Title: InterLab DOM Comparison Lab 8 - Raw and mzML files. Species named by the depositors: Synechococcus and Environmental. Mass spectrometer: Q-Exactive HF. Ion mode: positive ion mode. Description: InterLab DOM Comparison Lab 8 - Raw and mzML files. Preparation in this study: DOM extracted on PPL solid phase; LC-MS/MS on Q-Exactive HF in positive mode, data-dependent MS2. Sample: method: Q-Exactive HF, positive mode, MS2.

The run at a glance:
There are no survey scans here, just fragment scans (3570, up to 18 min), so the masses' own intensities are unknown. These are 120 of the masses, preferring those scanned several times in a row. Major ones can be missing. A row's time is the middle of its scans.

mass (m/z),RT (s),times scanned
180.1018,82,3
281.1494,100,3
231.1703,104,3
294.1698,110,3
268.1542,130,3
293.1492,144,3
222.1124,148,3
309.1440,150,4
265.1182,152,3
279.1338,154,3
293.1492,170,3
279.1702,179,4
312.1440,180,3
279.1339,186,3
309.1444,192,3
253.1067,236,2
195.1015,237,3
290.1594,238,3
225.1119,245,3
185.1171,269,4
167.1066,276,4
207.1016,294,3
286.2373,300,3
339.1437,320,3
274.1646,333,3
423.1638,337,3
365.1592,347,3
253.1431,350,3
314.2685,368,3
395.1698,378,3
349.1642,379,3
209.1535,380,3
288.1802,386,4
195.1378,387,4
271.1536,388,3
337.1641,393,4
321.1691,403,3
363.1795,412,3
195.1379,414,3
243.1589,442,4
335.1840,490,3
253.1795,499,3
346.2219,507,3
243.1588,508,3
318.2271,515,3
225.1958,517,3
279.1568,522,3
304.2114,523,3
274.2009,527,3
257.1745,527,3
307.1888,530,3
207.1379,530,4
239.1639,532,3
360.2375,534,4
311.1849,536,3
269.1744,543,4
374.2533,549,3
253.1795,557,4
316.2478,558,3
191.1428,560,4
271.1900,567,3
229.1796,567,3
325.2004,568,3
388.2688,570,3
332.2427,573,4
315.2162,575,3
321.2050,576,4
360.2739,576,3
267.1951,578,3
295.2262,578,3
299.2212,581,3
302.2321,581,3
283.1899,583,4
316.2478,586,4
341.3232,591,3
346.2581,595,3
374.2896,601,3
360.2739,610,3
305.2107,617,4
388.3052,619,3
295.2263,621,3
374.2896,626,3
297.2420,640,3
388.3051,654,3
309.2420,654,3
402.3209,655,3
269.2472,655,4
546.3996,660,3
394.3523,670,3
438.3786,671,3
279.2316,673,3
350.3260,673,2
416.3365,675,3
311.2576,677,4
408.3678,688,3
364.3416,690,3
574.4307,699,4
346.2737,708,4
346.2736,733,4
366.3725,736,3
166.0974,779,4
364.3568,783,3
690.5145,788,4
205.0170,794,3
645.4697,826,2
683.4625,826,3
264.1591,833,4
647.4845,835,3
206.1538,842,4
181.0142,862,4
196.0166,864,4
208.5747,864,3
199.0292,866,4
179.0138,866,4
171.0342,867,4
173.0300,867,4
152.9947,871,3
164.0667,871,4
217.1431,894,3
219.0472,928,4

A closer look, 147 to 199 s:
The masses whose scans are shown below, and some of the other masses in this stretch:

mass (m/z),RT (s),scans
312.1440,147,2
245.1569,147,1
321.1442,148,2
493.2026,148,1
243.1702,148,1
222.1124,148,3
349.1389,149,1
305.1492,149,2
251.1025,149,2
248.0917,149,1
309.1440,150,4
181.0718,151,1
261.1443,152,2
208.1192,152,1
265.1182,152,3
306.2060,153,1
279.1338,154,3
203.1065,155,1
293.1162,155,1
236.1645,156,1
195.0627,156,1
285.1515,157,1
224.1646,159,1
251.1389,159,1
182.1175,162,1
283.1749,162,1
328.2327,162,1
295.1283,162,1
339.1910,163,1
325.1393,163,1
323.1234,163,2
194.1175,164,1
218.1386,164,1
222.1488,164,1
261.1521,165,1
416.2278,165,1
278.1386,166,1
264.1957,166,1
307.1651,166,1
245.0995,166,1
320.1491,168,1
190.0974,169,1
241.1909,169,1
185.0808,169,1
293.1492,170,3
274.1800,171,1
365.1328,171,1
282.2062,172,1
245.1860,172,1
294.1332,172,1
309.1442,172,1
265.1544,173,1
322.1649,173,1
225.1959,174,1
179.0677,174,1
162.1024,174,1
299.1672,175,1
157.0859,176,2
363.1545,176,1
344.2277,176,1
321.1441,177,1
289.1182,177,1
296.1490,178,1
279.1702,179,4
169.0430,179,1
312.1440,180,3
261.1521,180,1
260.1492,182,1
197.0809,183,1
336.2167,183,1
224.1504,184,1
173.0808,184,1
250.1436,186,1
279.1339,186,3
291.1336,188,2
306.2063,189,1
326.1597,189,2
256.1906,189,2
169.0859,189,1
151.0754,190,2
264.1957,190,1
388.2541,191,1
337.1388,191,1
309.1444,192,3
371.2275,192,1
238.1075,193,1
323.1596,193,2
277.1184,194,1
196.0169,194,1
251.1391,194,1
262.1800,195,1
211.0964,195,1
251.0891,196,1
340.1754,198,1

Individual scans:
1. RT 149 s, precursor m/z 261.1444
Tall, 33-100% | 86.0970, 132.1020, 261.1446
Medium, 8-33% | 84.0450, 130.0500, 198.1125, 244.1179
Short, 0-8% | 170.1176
Level 2: gamma-Glutamylleucine | C11H20N2O5 | [M+H]+ | N(C(=O)CCC(N)C(=O)O)C(CC(C)C)C(=O)O A positional isomer or stereoisomer could give the same spectrum. Class: Carboxylic acids and derivatives.
Peaks:
- 261.1446 C11H21N2O5+ (precursor)
- 244.1179 C11H18NO5+
- 198.1125 C10H16NO3+
- 170.1176 C9H16NO2+
- 132.1020 C6H14NO2+
- 130.0500 C5H8NO3+
- 86.0970 C5H12N+
- 84.0450 C4H6NO+

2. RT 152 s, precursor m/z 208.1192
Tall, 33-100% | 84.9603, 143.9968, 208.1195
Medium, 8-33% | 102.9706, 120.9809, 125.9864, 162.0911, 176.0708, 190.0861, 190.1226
Low-mass fragments fit 162.0911 C10H12NO+.

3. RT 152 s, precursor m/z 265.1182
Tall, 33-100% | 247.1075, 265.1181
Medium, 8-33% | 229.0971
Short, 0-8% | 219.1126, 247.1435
Ion formula C13H17N2O4+; adduct and structure open.
Peaks:
- 265.1181 C13H17N2O4+ (precursor)
- 247.1075 C13H15N2O3+
- 229.0971 C13H13N2O2+
- 219.1126 C12H15N2O2+

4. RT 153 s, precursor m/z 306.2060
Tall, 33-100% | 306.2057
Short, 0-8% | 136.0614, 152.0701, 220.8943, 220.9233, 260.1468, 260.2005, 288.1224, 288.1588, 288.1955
Ion C18H28NO3+, likely [M+H]+ of C18H27NO3; structure open.

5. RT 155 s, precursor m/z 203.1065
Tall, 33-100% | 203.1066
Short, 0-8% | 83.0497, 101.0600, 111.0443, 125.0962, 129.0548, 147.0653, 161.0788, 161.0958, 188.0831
Tentative composition C13H15O2+.
Peaks:
- 203.1066 C13H15O2+ (precursor)
- 188.0831 C12H12O2+•
- 161.0958 C11H13O+
- 111.0443 C6H7O2+
- 101.0600 C5H9O2+
- 83.0497 C5H7O+

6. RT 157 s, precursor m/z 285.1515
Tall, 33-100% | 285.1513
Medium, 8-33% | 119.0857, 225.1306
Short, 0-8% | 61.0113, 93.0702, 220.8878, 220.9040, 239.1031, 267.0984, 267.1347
Precursor loses C2H4O2 to 225.1306. Low-mass fragments fit 119.0857 C9H11+, 93.0702 C7H9+.

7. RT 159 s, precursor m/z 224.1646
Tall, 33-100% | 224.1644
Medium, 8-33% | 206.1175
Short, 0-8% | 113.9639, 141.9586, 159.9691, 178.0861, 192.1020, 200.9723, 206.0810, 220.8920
Tentative composition C13H22NO2+. The call may need more than this one scan.

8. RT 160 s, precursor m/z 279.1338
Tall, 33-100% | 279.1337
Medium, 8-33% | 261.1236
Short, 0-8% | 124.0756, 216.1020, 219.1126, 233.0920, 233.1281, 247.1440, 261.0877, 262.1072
Tentative composition C14H19N2O4+. Possibly formed in the source.
Peaks:
- 279.1337 C14H19N2O4+ (precursor)
- 262.1072 C14H16NO4+
- 261.1236 C14H17N2O3+
- 233.1281 C13H17N2O2+
- 233.0920 C12H13N2O3+
- 219.1126 C12H15N2O2+
- 216.1020 C13H14NO2+
- 124.0756 C7H10NO+

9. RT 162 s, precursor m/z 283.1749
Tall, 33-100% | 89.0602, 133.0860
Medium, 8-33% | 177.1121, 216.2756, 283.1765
[M+H]+ of Hexaethylene glycol (C12H26O7); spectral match. OCCOCCOCCOCCOCCOCCO. Belongs to Organooxygen compounds.
Peaks:
- 283.1765 C12H27O7+ (precursor)
- 177.1121 C8H17O4+
- 133.0860 C6H13O3+
- 89.0602 C4H9O2+

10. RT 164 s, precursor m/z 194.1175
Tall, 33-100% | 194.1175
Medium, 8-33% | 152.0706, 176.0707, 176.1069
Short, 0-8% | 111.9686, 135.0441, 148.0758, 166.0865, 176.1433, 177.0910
Ion C11H16NO2+, likely [M+H]+ of C11H15NO2; structure open.
Peaks:
- 194.1175 C11H16NO2+ (precursor)
- 177.0910 C11H13O2+
- 176.1069 C11H14NO+
- 166.0865 C9H12NO2+
- 152.0706 C8H10NO2+
- 148.0758 C9H10NO+
- 135.0441 C8H7O2+

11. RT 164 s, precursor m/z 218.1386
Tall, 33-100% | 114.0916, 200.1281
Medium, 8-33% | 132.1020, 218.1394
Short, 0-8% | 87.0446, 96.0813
Ion formula C10H20NO4+; adduct and structure open.
Peaks:
- 218.1394 C10H20NO4+ (precursor)
- 200.1281 C10H18NO3+
- 132.1020 C6H14NO2+
- 114.0916 C6H12NO+
- 96.0813 C6H10N+
- 87.0446 C4H7O2+

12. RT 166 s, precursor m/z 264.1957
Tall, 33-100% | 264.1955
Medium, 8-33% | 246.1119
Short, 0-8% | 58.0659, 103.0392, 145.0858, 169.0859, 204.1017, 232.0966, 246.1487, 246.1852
Ion formula C16H26NO2+; adduct and structure open. This scan alone may not settle the call.

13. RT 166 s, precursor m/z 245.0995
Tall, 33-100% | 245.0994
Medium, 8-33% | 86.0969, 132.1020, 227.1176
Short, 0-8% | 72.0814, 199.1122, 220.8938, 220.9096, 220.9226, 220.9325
Low-mass fragments fit 86.0969 C5H12N+.

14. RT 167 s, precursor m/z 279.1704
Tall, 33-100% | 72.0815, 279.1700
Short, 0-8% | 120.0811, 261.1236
Ion C15H23N2O3+, likely [M+H]+ of C15H22N2O3; structure open. Likely class: Carboxylic acids and derivatives.
Peaks:
- 279.1700 C15H23N2O3+ (precursor)
- 120.0811 C8H10N+
- 72.0815 C4H10N+

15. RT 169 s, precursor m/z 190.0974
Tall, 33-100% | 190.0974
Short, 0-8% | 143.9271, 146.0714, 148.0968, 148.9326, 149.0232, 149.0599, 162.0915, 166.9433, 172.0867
Tentative composition C10H12N3O+.

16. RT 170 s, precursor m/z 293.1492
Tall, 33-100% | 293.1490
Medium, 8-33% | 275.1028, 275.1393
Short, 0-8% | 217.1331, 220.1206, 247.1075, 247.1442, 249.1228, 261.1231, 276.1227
Ion formula C15H21N2O4+; adduct and structure open.
Candidates for C15H20N2O4 [M+H]+, with the chance of each:
- O=C(O)C(Cc1ccc(O)cc1)NC(=O)C1CCCCN1: 6%
- O=C(NC(Cc1ccc(O)cc1)C(=O)O)C1CCNCC1: 4%
- none of these: 90%
Peaks:
- 293.1490 C15H21N2O4+ (precursor)
- 276.1227 C15H18NO4+
- 275.1393 C15H19N2O3+
- 261.1231 C14H17N2O3+
- 249.1228 C13H17N2O3+
- 247.1442 C14H19N2O2+
- 247.1075 C13H15N2O3+
- 220.1206 C12H16N2O2+•
- 217.1331 C13H17N2O+

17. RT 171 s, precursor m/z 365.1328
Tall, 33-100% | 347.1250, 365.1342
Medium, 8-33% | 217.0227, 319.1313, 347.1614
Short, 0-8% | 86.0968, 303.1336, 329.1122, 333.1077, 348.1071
Tentative composition C17H21N2O7+.
Peaks:
- 365.1342 C17H21N2O7+ (precursor)
- 347.1250 C17H19N2O6+
- 333.1077 C16H17N2O6+
- 303.1336 C16H19N2O4+
- 217.0227 C7H7NO7+•
- 86.0968 C5H12N+

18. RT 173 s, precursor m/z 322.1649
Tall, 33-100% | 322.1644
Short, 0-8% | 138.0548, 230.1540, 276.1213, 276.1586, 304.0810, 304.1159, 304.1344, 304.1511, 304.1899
Low-mass fragments fit 138.0548 C7H8NO2+.

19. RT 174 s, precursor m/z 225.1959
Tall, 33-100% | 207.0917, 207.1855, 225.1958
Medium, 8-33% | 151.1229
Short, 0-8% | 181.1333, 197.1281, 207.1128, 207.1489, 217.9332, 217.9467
Tentative composition C13H25N2O+. The call may need more than this one scan.
Peaks:
- 225.1958 C13H25N2O+ (precursor)
- 207.1855 C13H23N2+
- 181.1333 C10H17N2O+
- 151.1229 C9H15N2+

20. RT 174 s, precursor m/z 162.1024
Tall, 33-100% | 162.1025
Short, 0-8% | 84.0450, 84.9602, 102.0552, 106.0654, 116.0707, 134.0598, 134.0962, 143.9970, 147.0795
Low-mass fragments fit 134.0962 C9H12N+, 106.0654 C7H8N+.

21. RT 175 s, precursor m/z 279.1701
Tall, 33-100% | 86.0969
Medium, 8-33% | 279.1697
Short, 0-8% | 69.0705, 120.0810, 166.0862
[M+H]+ of C15H22N2O3; a weak lead is H-Leu-Phe-OH, CC(C)CC(N)C(=O)NC(Cc1ccccc1)C(=O)O or something close to it. Likely class: Carboxylic acids and derivatives.
Candidates for C15H22N2O3 [M+H]+, with the chance of each:
- H-Leu-Phe-OH, CC(C)CC(N)C(=O)NC(Cc1ccccc1)C(=O)O: 26%
- H-Ile-Phe, CCC(C)C(N)C(=O)NC(Cc1ccccc1)C(=O)O: 7%
- none of these: 67%
Peaks:
- 279.1697 C15H23N2O3+ (precursor)
- 166.0862 C9H12NO2+
- 120.0810 C8H10N+
- 86.0969 C5H12N+
- 69.0705 C5H9+

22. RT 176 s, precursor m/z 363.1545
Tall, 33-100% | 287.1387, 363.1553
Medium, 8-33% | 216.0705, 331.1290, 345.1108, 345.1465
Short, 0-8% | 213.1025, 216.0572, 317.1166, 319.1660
Ion C18H23N2O6+, likely [M+H]+ of C18H22N2O6; structure open. This scan alone may not settle the call.
Peaks:
- 363.1553 C18H23N2O6+ (precursor)
- 331.1290 C17H19N2O5+
- 319.1660 C17H23N2O4+
- 287.1387 C16H19N2O3+
- 213.1025 C13H13N2O+

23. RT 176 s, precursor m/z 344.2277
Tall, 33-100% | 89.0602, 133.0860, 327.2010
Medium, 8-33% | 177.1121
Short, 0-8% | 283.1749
Best structure, with high confidence: heptaethylene glycol, OCCOCCOCCOCCOCCOCCOCCO (C14H30O8, [M+NH4]+). Likely class: Organooxygen compounds.
Candidates for C14H30O8 [M+NH4]+, with the chance of each:
- heptaethylene glycol, OCCOCCOCCOCCOCCOCCOCCO: 96%
- none of these: 4%
Peaks:
- 327.2010 C14H31O8+
- 283.1749 C12H27O7+
- 177.1121 C8H17O4+
- 133.0860 C6H13O3+
- 89.0602 C4H9O2+

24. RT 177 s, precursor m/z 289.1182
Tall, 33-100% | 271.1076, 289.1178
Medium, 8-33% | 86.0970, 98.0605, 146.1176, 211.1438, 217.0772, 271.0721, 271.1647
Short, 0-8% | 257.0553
Tentative composition C15H17N2O4+.
Peaks:
- 289.1178 C15H17N2O4+ (precursor)
- 271.1076 C15H15N2O3+
- 217.0772 C15H9N2+
- 98.0605 C5H8NO+
- 86.0970 C5H12N+

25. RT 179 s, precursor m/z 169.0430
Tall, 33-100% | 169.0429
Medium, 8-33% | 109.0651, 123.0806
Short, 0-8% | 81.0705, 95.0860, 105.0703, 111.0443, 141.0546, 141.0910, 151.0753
Low-mass fragments fit 109.0651 C7H9O+, 105.0703 C8H9+.

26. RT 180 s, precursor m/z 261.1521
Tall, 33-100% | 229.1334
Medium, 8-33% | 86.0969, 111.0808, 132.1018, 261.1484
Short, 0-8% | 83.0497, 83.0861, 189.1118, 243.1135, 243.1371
Tentative composition C12H22NO5+. The selected precursor is its M+1 isotope peak.

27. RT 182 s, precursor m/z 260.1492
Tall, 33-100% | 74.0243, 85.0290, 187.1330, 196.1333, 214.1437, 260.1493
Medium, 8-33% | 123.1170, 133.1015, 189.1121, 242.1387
Ion C12H22NO5+, likely [M+H]+ of C12H21NO5; structure open.
Peaks:
- 260.1493 C12H22NO5+ (precursor)
- 242.1387 C12H20NO4+
- 214.1437 C11H20NO3+
- 196.1333 C11H18NO2+
- 189.1121 C9H17O4+
- 187.1330 C10H19O3+
- 133.1015 C10H13+
- 123.1170 C9H15+
- 85.0290 C4H5O2+
- 74.0243 C2H4NO2+

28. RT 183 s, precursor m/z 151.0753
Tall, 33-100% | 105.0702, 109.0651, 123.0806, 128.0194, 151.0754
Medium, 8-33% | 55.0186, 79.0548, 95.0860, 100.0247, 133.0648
Ion formula C9H11O2+; adduct and structure open.
Peaks:
- 151.0754 C9H11O2+ (precursor)
- 133.0648 C9H9O+
- 123.0806 C8H11O+
- 109.0651 C7H9O+
- 105.0702 C8H9+
- 95.0860 C7H11+
- 79.0548 C6H7+
- 55.0186 C3H3O+

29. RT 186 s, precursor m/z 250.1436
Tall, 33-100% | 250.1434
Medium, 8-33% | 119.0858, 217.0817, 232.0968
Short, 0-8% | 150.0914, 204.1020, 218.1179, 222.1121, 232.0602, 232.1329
Ion formula C14H20NO3+; adduct and structure open.
Peaks:
- 250.1434 C14H20NO3+ (precursor)
- 232.1329 C14H18NO2+
- 222.1121 C12H16NO3+
- 218.1179 C13H16NO2+
- 204.1020 C12H14NO2+
- 150.0914 C9H12NO+
- 119.0858 C9H11+

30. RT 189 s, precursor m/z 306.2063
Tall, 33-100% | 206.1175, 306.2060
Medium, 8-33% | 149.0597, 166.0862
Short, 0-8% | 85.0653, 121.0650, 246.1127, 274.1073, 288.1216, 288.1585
Ion C18H28NO3+, likely [M+H]+ of C18H27NO3; structure open.
Candidates for C18H27NO3 [M+H]+, with the chance of each:
- CC1(C)CC(O)CC(C)(C)N1CCOC(=O)c1ccccc1 (in silico): 13%
- none of these: 87%
Peaks:
- 306.2060 C18H28NO3+ (precursor)
- 206.1175 C12H16NO2+
- 166.0862 C9H12NO2+
- 149.0597 C9H9O2+
- 121.0650 C8H9O+
- 85.0653 C5H9O+

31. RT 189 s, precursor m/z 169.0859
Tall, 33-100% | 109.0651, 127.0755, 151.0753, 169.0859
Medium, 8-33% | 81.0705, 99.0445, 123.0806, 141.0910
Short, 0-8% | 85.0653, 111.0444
Ion C9H13O3+, likely [M+H]+ of C9H12O3; structure open.
Candidates for C9H12O3 [M+H]+, with the chance of each:
- 3-methyl-4,7-dioxooct-2-enal, CC(=O)CCC(=O)C(C)=CC=O: 6%
- 3-acetyl-4-methylhex-3-ene-2,5-dione, CC(=O)C(C)=C(C(C)=O)C(C)=O: 5%
- 4-acetylhept-3-ene-2,6-dione, CC(=O)C=C(CC(C)=O)C(C)=O: 4%
- CC(=O)C1=C(C)OC2OCCC12: 4%
- none of these: 81%
Peaks:
- 169.0859 C9H13O3+ (precursor)
- 151.0753 C9H11O2+
- 141.0910 C8H13O2+
- 127.0755 C7H11O2+
- 123.0806 C8H11O+
- 111.0444 C6H7O2+
- 109.0651 C7H9O+
- 99.0445 C5H7O2+
- 85.0653 C5H9O+
- 81.0705 C6H9+

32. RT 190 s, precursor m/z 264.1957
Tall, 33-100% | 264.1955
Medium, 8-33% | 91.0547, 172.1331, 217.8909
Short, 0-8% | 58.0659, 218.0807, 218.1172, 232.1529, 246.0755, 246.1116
Ion C16H26NO2+, likely [M]+ of C16H26NO2; structure open.
Candidates for C16H26NO2 [M]+, with the chance of each:
- COC(=O)CCCCC[N+](C)(C)Cc1ccccc1 (in silico): 7%
- C[N+](C)(CCCCCCC(=O)O)Cc1ccccc1 (in silico): 4%
- none of these: 89%
Peaks:
- 264.1955 C16H26NO2+ (precursor)
- 172.1331 C9H18NO2+
- 91.0547 C7H7+
- 58.0659 C3H8N+

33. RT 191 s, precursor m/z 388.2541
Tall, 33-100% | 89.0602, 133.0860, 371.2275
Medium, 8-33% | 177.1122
Best structure, with high confidence: Octaethylene glycol, OCCOCCOCCOCCOCCOCCOCCOCCO (C16H34O9, [M+NH4]+).
Candidates for C16H34O9 [M+NH4]+, with the chance of each:
- Octaethylene glycol, OCCOCCOCCOCCOCCOCCOCCOCCO: 92%
- none of these: 8%
Peaks:
- 371.2275 C16H35O9+
- 177.1122 C8H17O4+
- 133.0860 C6H13O3+
- 89.0602 C4H9O2+

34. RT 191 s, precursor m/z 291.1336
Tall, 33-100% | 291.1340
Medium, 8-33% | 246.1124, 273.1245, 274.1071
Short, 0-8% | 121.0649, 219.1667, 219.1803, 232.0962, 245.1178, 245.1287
Ion formula C15H19N2O4+; adduct and structure open.
Peaks:
- 291.1340 C15H19N2O4+ (precursor)
- 274.1071 C15H16NO4+
- 273.1245 C15H17N2O3+
- 246.1124 C14H16NO3+
- 245.1287 C14H17N2O2+
- 232.0962 C13H14NO3+
- 121.0649 C8H9O+

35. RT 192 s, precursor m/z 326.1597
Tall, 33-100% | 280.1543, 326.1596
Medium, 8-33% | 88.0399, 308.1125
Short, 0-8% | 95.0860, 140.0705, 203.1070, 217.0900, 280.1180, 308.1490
Ion C16H24NO6+, likely [M+H]+ of C16H23NO6; structure open.
Peaks:
- 326.1596 C16H24NO6+ (precursor)
- 308.1490 C16H22NO5+
- 280.1543 C15H22NO4+
- 280.1180 C14H18NO5+
- 203.1070 C13H15O2+
- 140.0705 C7H10NO2+
- 95.0860 C7H11+
- 88.0399 C3H6NO2+

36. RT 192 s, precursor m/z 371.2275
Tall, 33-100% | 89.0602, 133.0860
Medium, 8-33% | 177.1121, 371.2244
Appears at about the same time as scan 33, and together they fit one molecule, C16H34O9, as [M+NH4]+ there and [M+H]+ here. Best structure, with high confidence: Octaethylene glycol, OCCOCCOCCOCCOCCOCCOCCOCCO (C16H34O9, [M+H]+). Likely class: Organooxygen compounds.
Candidates for C16H34O9 [M+H]+, with the chance of each:
- Octaethylene glycol, OCCOCCOCCOCCOCCOCCOCCOCCO: 92%
- none of these: 8%
Peaks:
- 371.2244 C16H35O9+ (precursor)
- 177.1121 C8H17O4+
- 133.0860 C6H13O3+
- 89.0602 C4H9O2+

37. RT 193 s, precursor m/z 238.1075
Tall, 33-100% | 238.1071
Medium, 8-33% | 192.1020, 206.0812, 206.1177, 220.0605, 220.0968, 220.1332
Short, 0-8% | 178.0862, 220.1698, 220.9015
Ion formula C12H16NO4+; adduct and structure open.
Peaks:
- 238.1071 C12H16NO4+ (precursor)
- 220.0968 C12H14NO3+
- 206.0812 C11H12NO3+
- 192.1020 C11H14NO2+
- 178.0862 C10H12NO2+

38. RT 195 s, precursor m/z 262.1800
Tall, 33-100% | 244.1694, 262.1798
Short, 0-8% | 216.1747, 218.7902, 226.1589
Ion C16H24NO2+, likely [M+H]+ of C16H23NO2; structure open.
Peaks:
- 262.1798 C16H24NO2+ (precursor)
- 244.1694 C16H22NO+
- 226.1589 C16H20N+
- 216.1747 C15H22N+

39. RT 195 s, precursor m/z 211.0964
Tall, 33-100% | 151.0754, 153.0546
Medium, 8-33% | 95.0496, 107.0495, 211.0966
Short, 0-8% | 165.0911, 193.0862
Ion formula C11H15O4+; adduct and structure open.
Candidates for C11H14O4 [M+H]+, with the chance of each:
- 3-[5-(3-oxobutyl)furan-2-yl]propanoic acid, CC(=O)CCc1ccc(CCC(=O)O)o1: 13%
- none of these: 87%
Peaks:
- 211.0966 C11H15O4+ (precursor)
- 193.0862 C11H13O3+
- 165.0911 C10H13O2+
- 153.0546 C8H9O3+
- 151.0754 C9H11O2+
- 107.0495 C7H7O+
- 95.0496 C6H7O+

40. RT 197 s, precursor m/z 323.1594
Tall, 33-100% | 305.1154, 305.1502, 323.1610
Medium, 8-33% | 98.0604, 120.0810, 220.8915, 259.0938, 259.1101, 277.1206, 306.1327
Ion C16H23N2O5+, likely [M+H]+ of C16H22N2O5; structure open. This scan alone may not settle the call.
Candidates for C16H22N2O5 [M+H]+, with the chance of each:
- COC(=O)C(N)CCC(=O)NC(Cc1ccccc1)C(=O)OC (in silico): 14%
- none of these: 86%
Peaks:
- 323.1610 C16H23N2O5+ (precursor)
- 305.1502 C16H21N2O4+
- 120.0810 C8H10N+
- 98.0604 C5H8NO+

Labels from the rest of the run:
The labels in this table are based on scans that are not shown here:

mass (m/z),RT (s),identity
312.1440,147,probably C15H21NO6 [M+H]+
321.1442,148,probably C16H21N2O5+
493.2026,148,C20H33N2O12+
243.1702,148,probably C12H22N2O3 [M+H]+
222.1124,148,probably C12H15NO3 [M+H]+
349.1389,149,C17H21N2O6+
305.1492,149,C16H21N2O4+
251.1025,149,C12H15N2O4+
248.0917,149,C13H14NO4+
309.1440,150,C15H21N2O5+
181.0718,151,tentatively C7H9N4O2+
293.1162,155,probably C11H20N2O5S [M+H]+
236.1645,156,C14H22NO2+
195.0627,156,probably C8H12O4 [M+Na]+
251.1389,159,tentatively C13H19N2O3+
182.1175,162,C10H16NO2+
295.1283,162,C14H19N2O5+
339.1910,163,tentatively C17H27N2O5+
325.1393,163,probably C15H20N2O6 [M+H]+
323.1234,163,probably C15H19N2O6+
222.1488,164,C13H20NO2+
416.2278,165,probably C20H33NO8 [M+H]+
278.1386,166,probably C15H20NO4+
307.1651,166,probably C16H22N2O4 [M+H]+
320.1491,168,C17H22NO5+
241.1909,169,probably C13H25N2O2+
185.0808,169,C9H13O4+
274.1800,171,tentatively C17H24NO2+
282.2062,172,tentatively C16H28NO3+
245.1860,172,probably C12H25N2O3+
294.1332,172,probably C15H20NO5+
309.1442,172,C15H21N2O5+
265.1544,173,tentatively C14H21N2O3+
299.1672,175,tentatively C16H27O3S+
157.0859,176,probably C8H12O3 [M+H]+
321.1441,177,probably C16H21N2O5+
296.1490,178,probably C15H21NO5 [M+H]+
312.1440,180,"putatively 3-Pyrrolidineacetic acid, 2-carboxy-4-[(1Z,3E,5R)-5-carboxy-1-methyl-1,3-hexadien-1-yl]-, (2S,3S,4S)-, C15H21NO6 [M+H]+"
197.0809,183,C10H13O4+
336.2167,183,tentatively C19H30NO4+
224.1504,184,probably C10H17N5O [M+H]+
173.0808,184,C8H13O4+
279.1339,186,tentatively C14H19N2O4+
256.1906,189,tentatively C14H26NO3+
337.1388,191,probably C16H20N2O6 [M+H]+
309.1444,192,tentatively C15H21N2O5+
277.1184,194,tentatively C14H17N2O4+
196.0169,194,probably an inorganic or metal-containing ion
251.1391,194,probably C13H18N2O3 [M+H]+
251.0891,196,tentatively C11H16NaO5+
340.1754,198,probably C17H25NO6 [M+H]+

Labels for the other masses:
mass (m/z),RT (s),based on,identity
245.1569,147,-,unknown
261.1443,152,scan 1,"putatively gamma-Glutamylleucine or an isomer, C11H20N2O5 [M+H]+"
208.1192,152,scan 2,unknown
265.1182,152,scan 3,C13H17N2O4+
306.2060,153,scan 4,probably C18H27NO3 [M+H]+
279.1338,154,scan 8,tentatively C14H19N2O4+
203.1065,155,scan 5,tentatively C13H15O2+
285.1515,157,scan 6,unknown
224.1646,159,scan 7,tentatively C13H22NO2+
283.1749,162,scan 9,"putatively Hexaethylene glycol, C12H26O7 [M+H]+, usually a lab contaminant"
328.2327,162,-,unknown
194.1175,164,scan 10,probably C11H15NO2 [M+H]+
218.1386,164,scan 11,C10H20NO4+
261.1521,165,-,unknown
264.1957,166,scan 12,probably C16H26NO2+
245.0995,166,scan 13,unknown
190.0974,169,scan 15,tentatively C10H12N3O+
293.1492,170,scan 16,C15H21N2O4+
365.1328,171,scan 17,tentatively C17H21N2O7+
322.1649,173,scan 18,unknown
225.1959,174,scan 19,tentatively C13H25N2O+
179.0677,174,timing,probably [M+Na]+ of the molecule that gives 157.0859 (C8H12O3)
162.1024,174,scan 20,unknown
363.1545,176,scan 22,probably C18H22N2O6 [M+H]+
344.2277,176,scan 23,"heptaethylene glycol, C14H30O8 [M+NH4]+, usually a lab contaminant"
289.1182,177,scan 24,tentatively C15H17N2O4+
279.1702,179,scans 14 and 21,"tentatively H-Leu-Phe-OH or an isomer, C15H22N2O3 [M+H]+"
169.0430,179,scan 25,unknown
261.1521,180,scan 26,perhaps an isotope peak of C12H22NO5+
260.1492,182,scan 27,probably C12H21NO5 [M+H]+
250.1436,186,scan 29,C14H20NO3+
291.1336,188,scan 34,C15H19N2O4+
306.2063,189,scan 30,probably C18H27NO3 [M+H]+
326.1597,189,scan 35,probably C16H23NO6 [M+H]+
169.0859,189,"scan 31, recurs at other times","probably C9H12O3 [M+H]+ (perhaps background, or a peak's tail)"
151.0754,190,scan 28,C9H11O2+
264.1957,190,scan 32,probably C16H26NO2 [M]+
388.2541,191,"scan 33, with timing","probably [M+NH4]+ of the molecule that gives 371.2275 (Octaethylene glycol), usually a lab contaminant"
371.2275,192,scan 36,"Octaethylene glycol, C16H34O9 [M+H]+, usually a lab contaminant"
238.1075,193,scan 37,C12H16NO4+
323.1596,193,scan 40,probably C16H22N2O5 [M+H]+
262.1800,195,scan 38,probably C16H23NO2 [M+H]+
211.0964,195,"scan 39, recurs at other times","C11H15O4+ (perhaps background, or a peak's tail)"

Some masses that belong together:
- At 176 s, 2 masses probably come from one molecule, C8H12O3: 157.0859 [M+H]+ and 179.0677 [M+Na]+.
- At 192 s, 2 masses probably come from one molecule, Octaethylene glycol (C16H34O9), usually a lab contaminant: 371.2275 [M+H]+ and 388.2541 [M+NH4]+.